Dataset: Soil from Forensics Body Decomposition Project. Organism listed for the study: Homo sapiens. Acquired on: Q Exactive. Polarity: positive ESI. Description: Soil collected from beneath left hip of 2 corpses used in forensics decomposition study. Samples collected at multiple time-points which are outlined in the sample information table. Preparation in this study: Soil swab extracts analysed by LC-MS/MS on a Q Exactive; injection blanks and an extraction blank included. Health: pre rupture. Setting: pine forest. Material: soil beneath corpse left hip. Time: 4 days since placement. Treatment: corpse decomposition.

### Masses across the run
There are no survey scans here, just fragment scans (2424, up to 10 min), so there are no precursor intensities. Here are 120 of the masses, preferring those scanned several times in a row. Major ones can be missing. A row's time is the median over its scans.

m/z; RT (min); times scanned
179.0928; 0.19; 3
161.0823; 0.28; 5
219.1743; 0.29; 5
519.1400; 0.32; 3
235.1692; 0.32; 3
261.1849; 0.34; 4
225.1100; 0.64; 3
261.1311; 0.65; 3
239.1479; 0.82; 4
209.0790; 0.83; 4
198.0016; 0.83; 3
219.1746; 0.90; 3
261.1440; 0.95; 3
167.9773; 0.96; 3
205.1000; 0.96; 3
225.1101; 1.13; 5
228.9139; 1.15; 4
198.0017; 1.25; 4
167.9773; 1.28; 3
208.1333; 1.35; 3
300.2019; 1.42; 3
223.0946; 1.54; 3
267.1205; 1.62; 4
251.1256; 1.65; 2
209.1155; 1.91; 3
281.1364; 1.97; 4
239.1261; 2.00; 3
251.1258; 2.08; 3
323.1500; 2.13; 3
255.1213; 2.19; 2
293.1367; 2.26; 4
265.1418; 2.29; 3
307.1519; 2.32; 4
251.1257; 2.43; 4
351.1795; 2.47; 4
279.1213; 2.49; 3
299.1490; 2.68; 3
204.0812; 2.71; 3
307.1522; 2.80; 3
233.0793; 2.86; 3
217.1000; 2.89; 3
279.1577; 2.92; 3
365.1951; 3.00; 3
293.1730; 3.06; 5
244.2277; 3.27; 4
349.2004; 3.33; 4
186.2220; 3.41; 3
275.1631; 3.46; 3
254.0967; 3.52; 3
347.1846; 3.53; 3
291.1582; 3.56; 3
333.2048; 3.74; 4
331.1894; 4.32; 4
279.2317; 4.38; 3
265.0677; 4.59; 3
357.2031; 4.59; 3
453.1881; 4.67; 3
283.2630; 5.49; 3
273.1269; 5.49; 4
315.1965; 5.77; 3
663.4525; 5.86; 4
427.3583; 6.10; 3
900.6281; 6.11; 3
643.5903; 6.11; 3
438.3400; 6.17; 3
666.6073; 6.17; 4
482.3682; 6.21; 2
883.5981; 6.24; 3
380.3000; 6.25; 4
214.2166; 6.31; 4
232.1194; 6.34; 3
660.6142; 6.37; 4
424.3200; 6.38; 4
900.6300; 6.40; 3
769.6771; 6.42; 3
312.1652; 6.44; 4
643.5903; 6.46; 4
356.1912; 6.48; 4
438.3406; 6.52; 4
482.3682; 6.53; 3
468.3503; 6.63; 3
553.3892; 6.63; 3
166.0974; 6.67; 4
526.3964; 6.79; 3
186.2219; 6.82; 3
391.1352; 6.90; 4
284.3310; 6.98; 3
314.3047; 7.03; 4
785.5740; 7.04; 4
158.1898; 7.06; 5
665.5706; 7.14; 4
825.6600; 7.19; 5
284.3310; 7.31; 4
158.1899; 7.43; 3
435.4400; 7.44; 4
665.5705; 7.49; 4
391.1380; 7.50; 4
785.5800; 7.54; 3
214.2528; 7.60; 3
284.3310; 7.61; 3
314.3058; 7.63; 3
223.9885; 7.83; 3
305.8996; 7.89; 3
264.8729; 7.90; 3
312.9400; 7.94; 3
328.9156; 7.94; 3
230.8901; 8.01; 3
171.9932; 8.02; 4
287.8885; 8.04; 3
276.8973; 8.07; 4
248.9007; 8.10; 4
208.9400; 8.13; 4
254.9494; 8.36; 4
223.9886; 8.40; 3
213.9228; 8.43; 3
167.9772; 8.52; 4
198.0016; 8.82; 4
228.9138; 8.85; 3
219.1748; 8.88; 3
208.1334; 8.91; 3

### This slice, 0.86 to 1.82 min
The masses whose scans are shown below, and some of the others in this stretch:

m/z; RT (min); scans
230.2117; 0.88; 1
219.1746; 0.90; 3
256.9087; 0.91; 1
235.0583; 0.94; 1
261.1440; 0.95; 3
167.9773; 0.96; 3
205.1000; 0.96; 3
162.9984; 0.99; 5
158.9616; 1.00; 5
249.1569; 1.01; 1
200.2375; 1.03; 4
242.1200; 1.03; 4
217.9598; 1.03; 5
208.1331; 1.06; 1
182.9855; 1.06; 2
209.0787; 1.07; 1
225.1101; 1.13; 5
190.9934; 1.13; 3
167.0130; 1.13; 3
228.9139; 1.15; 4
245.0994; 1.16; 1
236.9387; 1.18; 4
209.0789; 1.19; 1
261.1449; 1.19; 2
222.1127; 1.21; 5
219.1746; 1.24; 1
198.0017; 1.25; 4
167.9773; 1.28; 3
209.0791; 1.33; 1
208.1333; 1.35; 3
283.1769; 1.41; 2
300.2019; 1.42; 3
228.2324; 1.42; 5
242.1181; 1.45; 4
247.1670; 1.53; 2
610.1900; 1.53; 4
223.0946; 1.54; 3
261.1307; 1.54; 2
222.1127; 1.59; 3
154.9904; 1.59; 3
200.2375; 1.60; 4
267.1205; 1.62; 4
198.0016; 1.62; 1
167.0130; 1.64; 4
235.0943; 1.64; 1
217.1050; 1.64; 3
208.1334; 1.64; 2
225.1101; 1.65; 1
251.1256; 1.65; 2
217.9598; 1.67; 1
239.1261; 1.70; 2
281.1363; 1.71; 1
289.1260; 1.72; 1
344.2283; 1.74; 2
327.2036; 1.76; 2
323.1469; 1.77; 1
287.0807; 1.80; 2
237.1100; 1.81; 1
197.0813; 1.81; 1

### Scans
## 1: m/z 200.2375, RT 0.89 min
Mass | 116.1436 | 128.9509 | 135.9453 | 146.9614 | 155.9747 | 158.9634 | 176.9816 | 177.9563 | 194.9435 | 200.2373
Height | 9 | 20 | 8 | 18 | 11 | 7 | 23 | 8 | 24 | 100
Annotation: Likely inorganic or metal-containing ion. (p = 0.80)

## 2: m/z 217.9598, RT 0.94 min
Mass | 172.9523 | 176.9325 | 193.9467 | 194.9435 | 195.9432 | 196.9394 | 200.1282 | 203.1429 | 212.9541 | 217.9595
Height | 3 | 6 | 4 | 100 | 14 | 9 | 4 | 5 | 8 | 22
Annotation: Likely inorganic or metal-containing ion. (p = 0.80)

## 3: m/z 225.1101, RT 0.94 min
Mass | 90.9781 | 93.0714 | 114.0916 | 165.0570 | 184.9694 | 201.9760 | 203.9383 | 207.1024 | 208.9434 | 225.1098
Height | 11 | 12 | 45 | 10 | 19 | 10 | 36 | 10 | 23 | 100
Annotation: Ion C10H18NaO4+, likely [M+Na]+ of C10H18O4; structure open.

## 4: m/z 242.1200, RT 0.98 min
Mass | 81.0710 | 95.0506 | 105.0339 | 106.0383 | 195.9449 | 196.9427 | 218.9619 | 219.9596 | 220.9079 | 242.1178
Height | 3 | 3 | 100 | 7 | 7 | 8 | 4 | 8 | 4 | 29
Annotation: Candidate ion formulas, none certain: C12H20NO2S+ 0.11.

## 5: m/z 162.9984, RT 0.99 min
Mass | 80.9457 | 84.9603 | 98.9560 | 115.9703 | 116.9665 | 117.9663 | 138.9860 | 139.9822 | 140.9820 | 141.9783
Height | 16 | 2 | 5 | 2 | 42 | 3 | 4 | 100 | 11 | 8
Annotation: Likely inorganic or metal-containing ion. (p = 0.80)

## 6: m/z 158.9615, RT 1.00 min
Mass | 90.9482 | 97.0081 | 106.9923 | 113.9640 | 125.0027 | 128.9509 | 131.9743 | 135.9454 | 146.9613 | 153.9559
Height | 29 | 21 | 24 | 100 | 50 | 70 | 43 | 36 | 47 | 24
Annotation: Likely salt cluster ion. (p = 0.80)

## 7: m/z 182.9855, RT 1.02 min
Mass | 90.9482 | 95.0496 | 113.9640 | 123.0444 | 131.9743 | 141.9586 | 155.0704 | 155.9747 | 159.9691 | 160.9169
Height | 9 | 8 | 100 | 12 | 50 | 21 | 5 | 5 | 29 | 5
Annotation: Likely inorganic or metal-containing ion. (p = 0.80)

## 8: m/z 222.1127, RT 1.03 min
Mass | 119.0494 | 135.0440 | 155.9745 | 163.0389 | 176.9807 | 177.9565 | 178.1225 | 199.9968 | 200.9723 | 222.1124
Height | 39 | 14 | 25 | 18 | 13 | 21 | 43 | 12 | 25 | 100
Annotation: Composition C12H16NO3+; not identified further.

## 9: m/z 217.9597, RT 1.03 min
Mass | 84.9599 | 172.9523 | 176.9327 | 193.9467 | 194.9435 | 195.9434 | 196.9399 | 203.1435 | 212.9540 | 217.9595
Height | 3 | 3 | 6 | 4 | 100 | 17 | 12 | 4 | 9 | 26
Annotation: Likely inorganic or metal-containing ion. (p = 0.80)

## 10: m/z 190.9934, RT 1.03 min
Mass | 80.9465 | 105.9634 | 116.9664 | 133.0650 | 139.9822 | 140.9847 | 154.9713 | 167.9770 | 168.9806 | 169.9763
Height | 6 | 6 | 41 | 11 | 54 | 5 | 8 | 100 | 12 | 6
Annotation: Likely inorganic or metal-containing ion. (p = 0.80)

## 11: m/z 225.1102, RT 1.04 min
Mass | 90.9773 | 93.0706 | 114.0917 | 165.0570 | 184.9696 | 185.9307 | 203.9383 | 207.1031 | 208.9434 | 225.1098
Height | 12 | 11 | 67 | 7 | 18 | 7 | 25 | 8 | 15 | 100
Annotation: Tentative composition C10H18NaO4+. A better scan would help confirm this. Some main peaks are unassigned, so the spectrum may be mixed.

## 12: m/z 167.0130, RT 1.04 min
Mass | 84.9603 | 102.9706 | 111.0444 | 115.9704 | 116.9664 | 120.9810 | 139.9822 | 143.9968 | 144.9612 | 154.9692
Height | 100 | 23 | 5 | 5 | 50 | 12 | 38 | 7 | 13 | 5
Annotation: Likely inorganic or metal-containing ion. (p = 0.80)

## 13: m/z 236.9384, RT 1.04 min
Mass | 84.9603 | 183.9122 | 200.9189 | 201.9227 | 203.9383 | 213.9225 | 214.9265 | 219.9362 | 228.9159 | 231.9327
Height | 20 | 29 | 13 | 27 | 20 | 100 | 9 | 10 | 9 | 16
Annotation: Likely inorganic or metal-containing ion. (p = 0.80)

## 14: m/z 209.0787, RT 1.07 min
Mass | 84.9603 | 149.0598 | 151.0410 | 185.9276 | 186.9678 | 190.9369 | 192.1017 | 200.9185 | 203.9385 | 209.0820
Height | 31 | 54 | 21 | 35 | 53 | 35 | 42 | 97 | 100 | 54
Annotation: Unassigned.

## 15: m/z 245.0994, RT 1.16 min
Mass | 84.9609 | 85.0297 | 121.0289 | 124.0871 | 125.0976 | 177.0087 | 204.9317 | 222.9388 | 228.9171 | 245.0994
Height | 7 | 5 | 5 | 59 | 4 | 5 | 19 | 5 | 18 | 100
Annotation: Unknown.

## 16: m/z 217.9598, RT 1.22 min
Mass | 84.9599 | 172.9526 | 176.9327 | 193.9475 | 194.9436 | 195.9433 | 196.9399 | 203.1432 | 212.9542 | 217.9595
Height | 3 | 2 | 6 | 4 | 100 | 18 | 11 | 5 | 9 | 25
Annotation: Likely inorganic or metal-containing ion. (p = 0.80)

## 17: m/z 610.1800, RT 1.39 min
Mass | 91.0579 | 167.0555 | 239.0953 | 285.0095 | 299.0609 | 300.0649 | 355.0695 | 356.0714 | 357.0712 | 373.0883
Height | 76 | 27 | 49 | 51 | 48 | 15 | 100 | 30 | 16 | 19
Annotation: Likely siloxane background ion. (p = 0.95)

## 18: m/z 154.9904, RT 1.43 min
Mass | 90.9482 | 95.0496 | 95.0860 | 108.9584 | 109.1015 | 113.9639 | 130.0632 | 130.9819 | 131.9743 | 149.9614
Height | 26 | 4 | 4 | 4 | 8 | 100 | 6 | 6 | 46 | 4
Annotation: Likely inorganic or metal-containing ion. (p = 0.80)

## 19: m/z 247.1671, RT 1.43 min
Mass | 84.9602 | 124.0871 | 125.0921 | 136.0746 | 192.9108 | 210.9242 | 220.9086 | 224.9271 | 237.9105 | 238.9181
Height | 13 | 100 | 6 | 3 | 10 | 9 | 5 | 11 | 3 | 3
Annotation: Tentative composition C12H19N6+. (p = 0.68).
Annotated peaks:
m/z 124.0871 C6H10N3+

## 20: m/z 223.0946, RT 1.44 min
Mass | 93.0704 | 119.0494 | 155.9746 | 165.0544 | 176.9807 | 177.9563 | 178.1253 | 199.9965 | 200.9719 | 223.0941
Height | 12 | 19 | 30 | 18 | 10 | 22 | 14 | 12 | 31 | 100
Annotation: Tentative composition C10H16NaO4+. This spectrum alone may not be enough to confirm it.

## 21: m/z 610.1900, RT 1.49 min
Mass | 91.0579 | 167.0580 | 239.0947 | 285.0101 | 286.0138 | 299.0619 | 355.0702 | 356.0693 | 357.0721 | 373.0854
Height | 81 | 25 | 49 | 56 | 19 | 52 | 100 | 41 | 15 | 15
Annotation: Likely siloxane background ion. (p = 0.95)

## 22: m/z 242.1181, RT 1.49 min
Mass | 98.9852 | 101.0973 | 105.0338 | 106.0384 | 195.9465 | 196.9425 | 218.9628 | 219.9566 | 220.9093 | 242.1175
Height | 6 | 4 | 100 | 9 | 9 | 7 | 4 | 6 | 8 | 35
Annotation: Tentative composition C15H16NO2+. A better scan would help confirm this. (p = 0.83).
Annotated peaks:
m/z 105.0338 C7H5O+
m/z 242.1175 precursor

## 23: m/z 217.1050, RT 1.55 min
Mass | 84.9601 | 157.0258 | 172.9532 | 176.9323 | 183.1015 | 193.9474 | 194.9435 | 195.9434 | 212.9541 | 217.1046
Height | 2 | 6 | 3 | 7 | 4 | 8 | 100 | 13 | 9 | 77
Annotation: Likely inorganic or metal-containing ion. (p = 0.80)

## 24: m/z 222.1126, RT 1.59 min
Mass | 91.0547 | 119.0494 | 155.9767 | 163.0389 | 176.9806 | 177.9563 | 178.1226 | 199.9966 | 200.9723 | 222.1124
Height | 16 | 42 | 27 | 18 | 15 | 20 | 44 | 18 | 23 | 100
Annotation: Composition C12H16NO3+; not identified further.

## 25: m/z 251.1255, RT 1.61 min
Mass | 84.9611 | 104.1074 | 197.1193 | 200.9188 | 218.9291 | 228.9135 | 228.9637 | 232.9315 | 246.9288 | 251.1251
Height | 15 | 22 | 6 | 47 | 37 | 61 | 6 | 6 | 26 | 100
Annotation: Tentative composition C12H20NaO4+. A better scan would help confirm this. Some main peaks are unassigned, so the spectrum may be mixed.

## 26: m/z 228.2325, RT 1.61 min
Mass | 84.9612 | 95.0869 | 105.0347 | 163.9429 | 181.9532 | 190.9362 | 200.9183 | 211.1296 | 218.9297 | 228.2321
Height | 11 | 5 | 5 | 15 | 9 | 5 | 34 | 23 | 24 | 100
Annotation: Tentative composition C14H30NO+. This spectrum alone may not be enough to confirm it. Some main peaks are unassigned, so the spectrum may be mixed.

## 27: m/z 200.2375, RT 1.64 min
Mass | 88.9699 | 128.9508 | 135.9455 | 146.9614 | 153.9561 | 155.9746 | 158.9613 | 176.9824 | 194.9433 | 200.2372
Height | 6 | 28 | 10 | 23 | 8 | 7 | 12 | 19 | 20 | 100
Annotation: Likely inorganic or metal-containing ion. (p = 0.80)

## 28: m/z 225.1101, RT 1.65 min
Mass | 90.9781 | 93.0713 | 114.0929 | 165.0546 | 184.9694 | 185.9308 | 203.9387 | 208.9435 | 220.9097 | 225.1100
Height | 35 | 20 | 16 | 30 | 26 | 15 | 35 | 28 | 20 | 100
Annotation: No annotation.

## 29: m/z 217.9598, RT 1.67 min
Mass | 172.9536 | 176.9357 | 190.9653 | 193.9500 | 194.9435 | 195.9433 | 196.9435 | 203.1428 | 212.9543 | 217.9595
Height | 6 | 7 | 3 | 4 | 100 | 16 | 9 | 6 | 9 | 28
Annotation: Likely inorganic or metal-containing ion. (p = 0.80)

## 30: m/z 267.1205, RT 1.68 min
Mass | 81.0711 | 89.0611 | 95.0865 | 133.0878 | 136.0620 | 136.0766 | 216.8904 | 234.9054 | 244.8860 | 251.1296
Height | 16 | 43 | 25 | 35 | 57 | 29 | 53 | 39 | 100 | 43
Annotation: Low-mass fragments fit 136.0766 C8H10NO+, 95.0865 C7H11+, 89.0611 C4H9O2+, 81.0711 C6H9+.

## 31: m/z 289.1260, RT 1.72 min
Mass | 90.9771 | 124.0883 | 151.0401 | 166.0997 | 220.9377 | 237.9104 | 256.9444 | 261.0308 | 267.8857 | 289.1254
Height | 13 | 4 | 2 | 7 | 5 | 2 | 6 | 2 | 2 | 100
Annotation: Composition C11H22NaO7+; not identified further. Another ion of the same compound would help confirm this.

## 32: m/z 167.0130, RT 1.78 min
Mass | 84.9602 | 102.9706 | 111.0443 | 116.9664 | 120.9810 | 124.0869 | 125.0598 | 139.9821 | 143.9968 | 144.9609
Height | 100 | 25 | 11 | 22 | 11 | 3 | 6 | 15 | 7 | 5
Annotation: Likely inorganic or metal-containing ion. (p = 0.80)

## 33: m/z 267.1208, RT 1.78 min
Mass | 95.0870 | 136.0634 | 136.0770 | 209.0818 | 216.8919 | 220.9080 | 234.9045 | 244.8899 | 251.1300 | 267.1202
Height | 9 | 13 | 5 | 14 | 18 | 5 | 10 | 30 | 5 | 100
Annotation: Composition C12H20NaO5+; not identified further. Another ion of the same compound would help confirm this.

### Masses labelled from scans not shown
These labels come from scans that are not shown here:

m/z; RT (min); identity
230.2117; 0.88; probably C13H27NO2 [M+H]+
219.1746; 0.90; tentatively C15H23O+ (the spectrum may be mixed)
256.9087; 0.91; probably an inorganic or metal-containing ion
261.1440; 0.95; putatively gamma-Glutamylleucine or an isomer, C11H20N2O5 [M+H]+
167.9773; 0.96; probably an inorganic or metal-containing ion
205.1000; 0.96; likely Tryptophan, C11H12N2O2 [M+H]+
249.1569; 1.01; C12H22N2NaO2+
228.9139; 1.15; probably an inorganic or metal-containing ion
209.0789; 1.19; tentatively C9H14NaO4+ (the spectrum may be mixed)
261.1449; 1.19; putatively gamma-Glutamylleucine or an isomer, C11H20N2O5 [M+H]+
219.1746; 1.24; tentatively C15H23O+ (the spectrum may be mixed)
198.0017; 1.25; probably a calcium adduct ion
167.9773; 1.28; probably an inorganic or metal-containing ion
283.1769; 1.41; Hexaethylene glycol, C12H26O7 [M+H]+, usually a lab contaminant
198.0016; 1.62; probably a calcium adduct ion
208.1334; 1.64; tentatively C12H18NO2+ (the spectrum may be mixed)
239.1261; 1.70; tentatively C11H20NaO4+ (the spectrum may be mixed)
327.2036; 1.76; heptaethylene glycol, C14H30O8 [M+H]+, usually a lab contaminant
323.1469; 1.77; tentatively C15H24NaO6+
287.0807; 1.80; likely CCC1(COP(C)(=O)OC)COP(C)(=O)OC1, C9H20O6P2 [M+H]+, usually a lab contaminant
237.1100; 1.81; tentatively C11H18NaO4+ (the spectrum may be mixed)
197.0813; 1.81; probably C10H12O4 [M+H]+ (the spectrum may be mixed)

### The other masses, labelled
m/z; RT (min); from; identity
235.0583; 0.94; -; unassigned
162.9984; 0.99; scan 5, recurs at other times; probably an inorganic or metal-containing ion (perhaps background, or a peak's tail)
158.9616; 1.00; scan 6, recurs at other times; probably a salt cluster ion (perhaps background, or a peak's tail)
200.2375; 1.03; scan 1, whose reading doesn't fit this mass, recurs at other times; unassigned (perhaps background, or a peak's tail)
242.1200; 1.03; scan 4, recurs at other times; unassigned (perhaps background, or a peak's tail)
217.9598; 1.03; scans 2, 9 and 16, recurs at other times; probably an inorganic or metal-containing ion (perhaps background, or a peak's tail)
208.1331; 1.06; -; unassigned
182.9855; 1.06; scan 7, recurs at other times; probably an inorganic or metal-containing ion (perhaps background, or a peak's tail)
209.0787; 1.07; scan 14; unassigned
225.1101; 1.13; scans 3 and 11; probably C10H18O4 [M+Na]+
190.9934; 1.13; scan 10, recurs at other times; probably an inorganic or metal-containing ion (perhaps background, or a peak's tail)
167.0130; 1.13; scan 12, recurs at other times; probably an inorganic or metal-containing ion (perhaps background, or a peak's tail)
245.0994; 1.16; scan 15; unassigned
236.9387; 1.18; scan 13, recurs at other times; probably an inorganic or metal-containing ion (perhaps background, or a peak's tail)
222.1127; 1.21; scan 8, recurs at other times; probably C12H16NO3+ (perhaps background, or a peak's tail)
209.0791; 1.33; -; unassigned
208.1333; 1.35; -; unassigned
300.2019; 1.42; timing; probably [M+NH4]+ of the molecule that gives 283.1769 (Hexaethylene glycol), usually a lab contaminant
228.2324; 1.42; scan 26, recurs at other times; tentatively C14H30NO+ (the spectrum may be mixed) (perhaps background, or a peak's tail)
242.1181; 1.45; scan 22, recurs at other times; tentatively C15H16NO2+ (perhaps background, or a peak's tail)
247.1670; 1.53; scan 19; tentatively C12H19N6+
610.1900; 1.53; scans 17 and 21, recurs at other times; probably a siloxane background ion (perhaps background, or a peak's tail)
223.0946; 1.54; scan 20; tentatively C10H16NaO4+
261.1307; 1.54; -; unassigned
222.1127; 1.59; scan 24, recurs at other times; probably C12H16NO3+ (perhaps background, or a peak's tail)
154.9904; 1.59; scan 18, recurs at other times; probably an inorganic or metal-containing ion (perhaps background, or a peak's tail)
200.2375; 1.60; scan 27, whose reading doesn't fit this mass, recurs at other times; unassigned (perhaps background, or a peak's tail)
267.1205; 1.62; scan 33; probably C12H20NaO5+
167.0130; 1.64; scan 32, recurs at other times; probably an inorganic or metal-containing ion (perhaps background, or a peak's tail)
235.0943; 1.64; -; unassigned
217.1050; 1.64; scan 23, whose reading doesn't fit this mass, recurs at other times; unassigned (perhaps background, or a peak's tail)
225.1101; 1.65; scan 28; unassigned
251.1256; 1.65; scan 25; tentatively C12H20NaO4+ (the spectrum may be mixed)
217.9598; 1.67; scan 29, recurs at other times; probably an inorganic or metal-containing ion (perhaps background, or a peak's tail)
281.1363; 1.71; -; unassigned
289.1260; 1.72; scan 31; probably C11H22NaO7+
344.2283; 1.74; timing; probably [M+NH4]+ of the molecule that gives 327.2036 (heptaethylene glycol), usually a lab contaminant

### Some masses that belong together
- At 1.41 min, 2 masses probably come from one molecule, Hexaethylene glycol (C12H26O7), usually a lab contaminant: 283.1769 [M+H]+ and 300.2019 [M+NH4]+.
- At 1.76 min, 2 masses probably come from one molecule, heptaethylene glycol (C14H30O8), usually a lab contaminant: 327.2036 [M+H]+ and 344.2283 [M+NH4]+.